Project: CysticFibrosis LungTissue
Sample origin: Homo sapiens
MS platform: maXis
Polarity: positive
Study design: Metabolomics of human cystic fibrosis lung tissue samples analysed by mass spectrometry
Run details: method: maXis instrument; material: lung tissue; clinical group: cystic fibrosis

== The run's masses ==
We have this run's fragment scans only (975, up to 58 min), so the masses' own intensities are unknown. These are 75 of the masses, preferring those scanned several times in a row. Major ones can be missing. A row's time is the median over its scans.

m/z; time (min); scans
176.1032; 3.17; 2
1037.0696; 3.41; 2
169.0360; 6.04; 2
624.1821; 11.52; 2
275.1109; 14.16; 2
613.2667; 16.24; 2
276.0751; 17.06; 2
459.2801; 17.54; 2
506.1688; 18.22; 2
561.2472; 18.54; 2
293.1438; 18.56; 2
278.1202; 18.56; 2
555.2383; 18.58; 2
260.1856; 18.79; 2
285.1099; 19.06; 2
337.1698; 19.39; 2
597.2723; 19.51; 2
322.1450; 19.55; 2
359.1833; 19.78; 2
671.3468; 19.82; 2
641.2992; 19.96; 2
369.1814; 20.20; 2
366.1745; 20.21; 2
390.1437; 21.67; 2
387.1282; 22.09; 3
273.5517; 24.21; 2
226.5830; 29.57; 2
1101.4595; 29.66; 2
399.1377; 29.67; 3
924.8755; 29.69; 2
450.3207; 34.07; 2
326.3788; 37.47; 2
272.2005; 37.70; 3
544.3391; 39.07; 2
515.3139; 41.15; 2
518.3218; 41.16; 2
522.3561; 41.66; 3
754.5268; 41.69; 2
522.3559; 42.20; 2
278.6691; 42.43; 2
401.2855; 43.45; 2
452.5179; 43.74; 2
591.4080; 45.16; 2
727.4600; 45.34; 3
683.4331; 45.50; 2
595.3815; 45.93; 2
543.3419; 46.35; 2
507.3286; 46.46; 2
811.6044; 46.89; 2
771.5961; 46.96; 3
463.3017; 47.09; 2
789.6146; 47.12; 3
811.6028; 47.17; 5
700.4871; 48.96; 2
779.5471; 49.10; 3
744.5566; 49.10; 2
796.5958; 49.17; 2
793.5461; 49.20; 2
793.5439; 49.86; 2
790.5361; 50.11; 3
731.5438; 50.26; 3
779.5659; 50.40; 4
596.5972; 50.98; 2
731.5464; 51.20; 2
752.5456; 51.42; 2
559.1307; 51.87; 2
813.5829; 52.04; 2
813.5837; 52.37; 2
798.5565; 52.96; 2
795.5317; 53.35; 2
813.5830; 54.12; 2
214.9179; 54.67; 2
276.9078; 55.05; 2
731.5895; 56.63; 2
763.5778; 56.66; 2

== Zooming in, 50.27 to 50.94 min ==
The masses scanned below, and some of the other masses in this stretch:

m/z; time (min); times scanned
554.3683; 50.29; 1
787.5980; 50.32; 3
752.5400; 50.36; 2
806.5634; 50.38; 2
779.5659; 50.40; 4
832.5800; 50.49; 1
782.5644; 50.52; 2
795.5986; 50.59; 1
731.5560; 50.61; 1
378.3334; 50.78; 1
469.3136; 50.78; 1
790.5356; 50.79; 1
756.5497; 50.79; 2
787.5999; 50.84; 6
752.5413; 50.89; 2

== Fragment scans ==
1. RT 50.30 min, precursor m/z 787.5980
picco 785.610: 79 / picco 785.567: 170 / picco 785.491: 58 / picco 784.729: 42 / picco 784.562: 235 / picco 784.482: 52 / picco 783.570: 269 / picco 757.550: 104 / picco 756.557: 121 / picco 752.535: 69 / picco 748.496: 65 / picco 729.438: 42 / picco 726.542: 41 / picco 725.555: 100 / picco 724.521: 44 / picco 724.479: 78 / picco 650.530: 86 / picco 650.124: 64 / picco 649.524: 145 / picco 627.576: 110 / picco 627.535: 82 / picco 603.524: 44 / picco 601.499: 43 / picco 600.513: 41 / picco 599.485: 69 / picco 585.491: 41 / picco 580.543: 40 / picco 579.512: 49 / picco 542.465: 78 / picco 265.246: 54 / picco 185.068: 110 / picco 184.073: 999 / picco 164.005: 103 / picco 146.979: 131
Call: Ion formula probably C43H84N2O8P+.
Peak formulas, by exact mass: m/z 580.543 C40H70NO+; m/z 724.521 C41H75NO7P+; m/z 726.542 C41H77NO7P+; m/z 756.557 C42H79NO8P+; m/z 757.550 C41H78N2O8P+

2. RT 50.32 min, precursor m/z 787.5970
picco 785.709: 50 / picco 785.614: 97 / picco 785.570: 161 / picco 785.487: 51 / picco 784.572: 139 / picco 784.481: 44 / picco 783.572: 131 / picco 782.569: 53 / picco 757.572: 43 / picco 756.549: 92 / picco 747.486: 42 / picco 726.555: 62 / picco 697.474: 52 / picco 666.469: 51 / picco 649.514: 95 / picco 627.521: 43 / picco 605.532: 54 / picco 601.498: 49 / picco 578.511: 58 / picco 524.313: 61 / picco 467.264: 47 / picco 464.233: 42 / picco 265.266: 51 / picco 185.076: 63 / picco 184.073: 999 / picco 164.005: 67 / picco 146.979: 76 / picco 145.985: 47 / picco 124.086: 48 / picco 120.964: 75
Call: Ion C43H84N2O8P+, likely [M+NH4]+ of C43H80NO8P; structure open.
Peak formulas, by exact mass: m/z 265.266 C17H33N2+; m/z 756.549 C42H79NO8P+

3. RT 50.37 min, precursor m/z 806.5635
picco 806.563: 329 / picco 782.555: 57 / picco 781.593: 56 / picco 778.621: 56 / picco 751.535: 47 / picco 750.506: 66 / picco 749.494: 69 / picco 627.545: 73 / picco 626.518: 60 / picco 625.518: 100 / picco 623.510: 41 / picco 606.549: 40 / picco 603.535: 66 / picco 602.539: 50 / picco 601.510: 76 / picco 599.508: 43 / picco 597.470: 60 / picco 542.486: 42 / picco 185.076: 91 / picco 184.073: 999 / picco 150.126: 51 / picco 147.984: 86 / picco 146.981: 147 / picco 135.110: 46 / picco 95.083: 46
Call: Ion C46H81NO8P+, likely [M+H]+ of C46H80NO8P; structure open.
Peak formulas, by exact mass: m/z 150.126 C10H16N+; m/z 599.508 C39H67O4+; m/z 603.535 C39H71O4+; m/z 606.549 C38H72NO4+; m/z 750.506 C42H73NO8P+; m/z 751.535 C43H76O8P+; m/z 806.563 precursor

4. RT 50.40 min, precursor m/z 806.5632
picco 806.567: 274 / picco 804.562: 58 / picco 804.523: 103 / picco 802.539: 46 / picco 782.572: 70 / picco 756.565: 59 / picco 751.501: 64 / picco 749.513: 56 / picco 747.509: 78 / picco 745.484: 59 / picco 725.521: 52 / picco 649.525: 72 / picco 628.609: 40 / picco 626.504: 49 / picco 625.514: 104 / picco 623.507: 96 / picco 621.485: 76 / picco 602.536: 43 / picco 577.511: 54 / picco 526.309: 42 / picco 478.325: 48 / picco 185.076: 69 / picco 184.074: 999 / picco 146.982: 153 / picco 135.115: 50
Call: Probably PC 38:6, C46H80NO8P, as [M+H]+.
Peak formulas, by exact mass: m/z 478.325 C24H49NO6P+; m/z 725.521 C45H74O5P+; m/z 749.513 C43H74O8P+

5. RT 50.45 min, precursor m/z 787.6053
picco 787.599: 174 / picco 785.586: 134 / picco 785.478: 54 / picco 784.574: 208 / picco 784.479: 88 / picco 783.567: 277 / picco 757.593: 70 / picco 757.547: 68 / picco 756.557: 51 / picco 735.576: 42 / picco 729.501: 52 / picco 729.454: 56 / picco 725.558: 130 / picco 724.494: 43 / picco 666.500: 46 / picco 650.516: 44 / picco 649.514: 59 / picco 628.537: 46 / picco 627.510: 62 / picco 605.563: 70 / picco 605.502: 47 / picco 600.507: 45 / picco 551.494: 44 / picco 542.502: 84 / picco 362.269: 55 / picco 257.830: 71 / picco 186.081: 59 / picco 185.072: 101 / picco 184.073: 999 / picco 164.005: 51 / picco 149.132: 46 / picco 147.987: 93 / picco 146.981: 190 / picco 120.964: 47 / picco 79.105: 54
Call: Ion formula probably C44H85NO8P+. What was isolated is the M+1 isotope of that ion.

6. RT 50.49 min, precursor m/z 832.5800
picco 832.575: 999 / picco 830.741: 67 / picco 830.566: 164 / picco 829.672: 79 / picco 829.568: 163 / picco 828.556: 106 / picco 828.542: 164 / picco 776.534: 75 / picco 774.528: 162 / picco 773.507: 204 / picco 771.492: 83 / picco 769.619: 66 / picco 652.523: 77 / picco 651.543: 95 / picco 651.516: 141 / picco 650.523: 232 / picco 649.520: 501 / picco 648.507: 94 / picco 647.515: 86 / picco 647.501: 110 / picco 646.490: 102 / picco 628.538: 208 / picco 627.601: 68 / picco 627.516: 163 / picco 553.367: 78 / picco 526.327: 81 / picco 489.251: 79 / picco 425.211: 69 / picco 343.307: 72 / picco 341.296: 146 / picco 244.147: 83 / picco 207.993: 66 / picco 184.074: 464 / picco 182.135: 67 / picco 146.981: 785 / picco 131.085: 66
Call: Ion formula probably C46H84NNaO8P+.
Peak formulas, by exact mass: m/z 131.085 C10H11+; m/z 146.981 C2H5NaO4P+; m/z 773.507 C43H75NaO8P+; m/z 832.575 precursor

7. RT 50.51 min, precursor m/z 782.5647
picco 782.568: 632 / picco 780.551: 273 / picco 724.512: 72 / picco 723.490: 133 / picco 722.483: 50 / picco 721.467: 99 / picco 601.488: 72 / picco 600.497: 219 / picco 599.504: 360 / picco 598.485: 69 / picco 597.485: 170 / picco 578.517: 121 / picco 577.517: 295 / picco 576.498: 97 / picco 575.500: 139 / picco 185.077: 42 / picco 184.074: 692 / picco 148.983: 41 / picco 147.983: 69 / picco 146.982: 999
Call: Ion formula probably C42H82NNaO8P+.
Peak formulas, by exact mass: m/z 146.982 C2H5NaO4P+; m/z 600.497 C36H67NNaO4+; m/z 723.490 C39H73NaO8P+; m/z 782.568 precursor

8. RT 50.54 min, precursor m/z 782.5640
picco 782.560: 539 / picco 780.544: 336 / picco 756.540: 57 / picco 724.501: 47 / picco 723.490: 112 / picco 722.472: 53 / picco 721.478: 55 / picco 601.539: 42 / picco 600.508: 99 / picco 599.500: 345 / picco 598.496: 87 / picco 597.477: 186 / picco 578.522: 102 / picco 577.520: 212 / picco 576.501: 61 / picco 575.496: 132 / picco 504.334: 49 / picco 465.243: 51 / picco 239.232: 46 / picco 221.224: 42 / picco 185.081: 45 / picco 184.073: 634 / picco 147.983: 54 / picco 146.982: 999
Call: Probably PC 34:1, C42H82NO8P, as [M+Na]+.
Peak formulas, by exact mass: m/z 146.982 C2H5NaO4P+; m/z 185.081 C9H13O4+; m/z 723.490 C39H73NaO8P+; m/z 782.560 precursor

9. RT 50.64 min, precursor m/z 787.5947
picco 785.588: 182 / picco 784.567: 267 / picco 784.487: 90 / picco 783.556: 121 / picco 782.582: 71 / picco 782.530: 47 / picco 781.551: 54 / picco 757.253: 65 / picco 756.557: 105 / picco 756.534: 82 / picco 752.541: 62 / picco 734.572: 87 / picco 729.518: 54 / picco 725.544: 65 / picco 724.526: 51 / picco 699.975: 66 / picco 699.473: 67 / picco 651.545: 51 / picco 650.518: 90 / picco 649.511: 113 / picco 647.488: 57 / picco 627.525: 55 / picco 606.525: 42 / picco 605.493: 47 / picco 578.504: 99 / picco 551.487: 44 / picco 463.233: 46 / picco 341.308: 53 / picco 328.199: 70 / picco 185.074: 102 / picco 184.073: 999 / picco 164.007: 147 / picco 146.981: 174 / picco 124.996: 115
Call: Ion C43H84N2O8P+, likely [M+NH4]+ of C43H80NO8P; structure open.

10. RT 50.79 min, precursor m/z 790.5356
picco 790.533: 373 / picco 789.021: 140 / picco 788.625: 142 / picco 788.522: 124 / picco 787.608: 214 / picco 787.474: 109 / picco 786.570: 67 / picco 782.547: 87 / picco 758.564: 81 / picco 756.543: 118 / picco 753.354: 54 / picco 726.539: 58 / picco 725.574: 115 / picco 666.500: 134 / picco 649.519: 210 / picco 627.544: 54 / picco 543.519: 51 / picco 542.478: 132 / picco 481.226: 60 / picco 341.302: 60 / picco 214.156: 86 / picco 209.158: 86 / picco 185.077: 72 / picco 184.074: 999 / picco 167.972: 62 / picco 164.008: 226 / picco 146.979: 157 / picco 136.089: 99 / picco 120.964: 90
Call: Ion formula probably C45H77NO8P+.
Peak formulas, by exact mass: m/z 341.302 C21H41O3+; m/z 543.519 C37H67O2+; m/z 649.519 C43H69O4+; m/z 790.533 precursor

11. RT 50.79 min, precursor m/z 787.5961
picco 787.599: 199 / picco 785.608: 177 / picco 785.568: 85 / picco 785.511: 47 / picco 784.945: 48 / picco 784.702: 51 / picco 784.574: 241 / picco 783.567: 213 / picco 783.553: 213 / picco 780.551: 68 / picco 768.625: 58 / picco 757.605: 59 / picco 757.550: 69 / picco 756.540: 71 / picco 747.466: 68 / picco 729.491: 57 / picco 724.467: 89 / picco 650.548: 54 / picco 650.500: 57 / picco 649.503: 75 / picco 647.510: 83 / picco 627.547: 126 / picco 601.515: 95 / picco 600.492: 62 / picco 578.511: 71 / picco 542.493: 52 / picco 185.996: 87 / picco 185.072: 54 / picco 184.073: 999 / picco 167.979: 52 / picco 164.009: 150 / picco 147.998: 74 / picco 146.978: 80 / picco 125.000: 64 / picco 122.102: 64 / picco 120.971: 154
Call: Ion formula probably C43H84N2O8P+.
Peak formulas, by exact mass: m/z 164.009 C4H7NO4P+; m/z 185.996 C6H5NO4P+; m/z 542.493 C36H64NO2+; m/z 650.548 C36H77NO6P+; m/z 757.550 C41H78N2O8P+; m/z 787.599 precursor

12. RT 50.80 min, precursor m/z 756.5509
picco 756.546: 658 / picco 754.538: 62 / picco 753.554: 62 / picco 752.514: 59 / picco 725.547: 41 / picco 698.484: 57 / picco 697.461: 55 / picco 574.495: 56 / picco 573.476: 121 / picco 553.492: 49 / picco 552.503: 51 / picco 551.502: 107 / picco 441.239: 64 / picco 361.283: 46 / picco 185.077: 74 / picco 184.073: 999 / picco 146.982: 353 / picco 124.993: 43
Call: Tentatively the lipid PC 34:3 (C42H79NO8P, [M]+).
Peak formulas, by exact mass: m/z 441.239 C23H38O6P+; m/z 698.484 C38H69NO8P+; m/z 756.546 precursor

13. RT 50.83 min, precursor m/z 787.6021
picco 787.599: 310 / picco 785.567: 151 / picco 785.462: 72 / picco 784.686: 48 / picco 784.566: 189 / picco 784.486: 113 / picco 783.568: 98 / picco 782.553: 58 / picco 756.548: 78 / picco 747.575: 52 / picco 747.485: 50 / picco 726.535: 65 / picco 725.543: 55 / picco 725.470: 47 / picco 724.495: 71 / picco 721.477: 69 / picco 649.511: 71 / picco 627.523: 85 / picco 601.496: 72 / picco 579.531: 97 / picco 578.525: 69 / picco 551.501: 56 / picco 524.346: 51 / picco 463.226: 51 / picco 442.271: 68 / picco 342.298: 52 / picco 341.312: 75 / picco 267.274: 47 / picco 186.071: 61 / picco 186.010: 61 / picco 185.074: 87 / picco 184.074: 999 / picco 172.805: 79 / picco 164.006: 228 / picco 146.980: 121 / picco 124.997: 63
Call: Ion formula probably C43H84N2O8P+.
Peak formulas, by exact mass: m/z 124.997 C4HN2O3+; m/z 342.298 C20H40NO3+; m/z 442.271 C23H41NO5P+; m/z 463.226 C20H36N2O8P+; m/z 601.496 C35H70O5P+; m/z 725.543 C42H78O7P+; m/z 756.548 C42H79NO8P+; m/z 787.599 precursor

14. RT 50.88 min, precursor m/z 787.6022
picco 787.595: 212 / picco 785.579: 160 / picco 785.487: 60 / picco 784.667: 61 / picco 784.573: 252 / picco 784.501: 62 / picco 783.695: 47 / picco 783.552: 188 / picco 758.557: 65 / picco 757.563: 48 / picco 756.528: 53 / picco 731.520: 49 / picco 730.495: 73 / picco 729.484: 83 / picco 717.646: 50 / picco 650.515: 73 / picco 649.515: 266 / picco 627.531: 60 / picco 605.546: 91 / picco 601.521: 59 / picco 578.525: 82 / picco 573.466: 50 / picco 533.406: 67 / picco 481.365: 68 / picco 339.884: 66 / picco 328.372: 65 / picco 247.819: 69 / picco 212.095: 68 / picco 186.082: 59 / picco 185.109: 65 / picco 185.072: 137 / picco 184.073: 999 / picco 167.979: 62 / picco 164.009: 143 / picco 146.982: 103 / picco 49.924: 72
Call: Ion formula probably C43H84N2O8P+.
Peak formulas, by exact mass: m/z 164.009 C4H7NO4P+; m/z 573.466 C33H66O5P+; m/z 787.595 precursor

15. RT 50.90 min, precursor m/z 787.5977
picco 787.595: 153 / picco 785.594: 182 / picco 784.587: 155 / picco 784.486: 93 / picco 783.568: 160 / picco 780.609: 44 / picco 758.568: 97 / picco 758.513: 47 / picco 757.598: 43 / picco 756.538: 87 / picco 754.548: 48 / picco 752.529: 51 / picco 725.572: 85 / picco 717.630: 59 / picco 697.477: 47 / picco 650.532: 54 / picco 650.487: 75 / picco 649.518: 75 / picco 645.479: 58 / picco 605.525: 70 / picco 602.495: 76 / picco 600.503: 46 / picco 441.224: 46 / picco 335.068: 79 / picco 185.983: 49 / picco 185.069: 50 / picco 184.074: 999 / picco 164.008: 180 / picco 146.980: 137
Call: Ion formula probably C43H84N2O8P+.
Peak formulas, by exact mass: m/z 185.069 C4H14N2O4P+; m/z 645.479 C36H70O7P+; m/z 758.568 C42H81NO8P+; m/z 787.595 precursor

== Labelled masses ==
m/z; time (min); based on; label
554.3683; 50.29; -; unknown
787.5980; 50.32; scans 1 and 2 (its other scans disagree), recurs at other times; probably C43H80NO8P [M+NH4]+ (perhaps background, or a peak's tail)
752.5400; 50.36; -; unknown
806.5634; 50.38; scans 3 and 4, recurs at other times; likely PC 38:6, C46H80NO8P [M+H]+ (perhaps background, or a peak's tail)
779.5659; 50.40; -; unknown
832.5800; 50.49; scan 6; tentatively C46H84NNaO8P+
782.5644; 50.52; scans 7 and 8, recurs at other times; likely PC 34:1, C42H82NO8P [M+Na]+ (perhaps background, or a peak's tail)
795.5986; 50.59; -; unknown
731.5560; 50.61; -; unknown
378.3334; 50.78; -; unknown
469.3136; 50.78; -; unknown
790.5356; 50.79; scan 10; tentatively C45H77NO8P+
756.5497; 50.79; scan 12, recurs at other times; tentatively PC 34:3, C42H79NO8P [M]+ (perhaps background, or a peak's tail)
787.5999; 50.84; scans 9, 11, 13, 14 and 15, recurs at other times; probably C43H80NO8P [M+NH4]+ (perhaps background, or a peak's tail)
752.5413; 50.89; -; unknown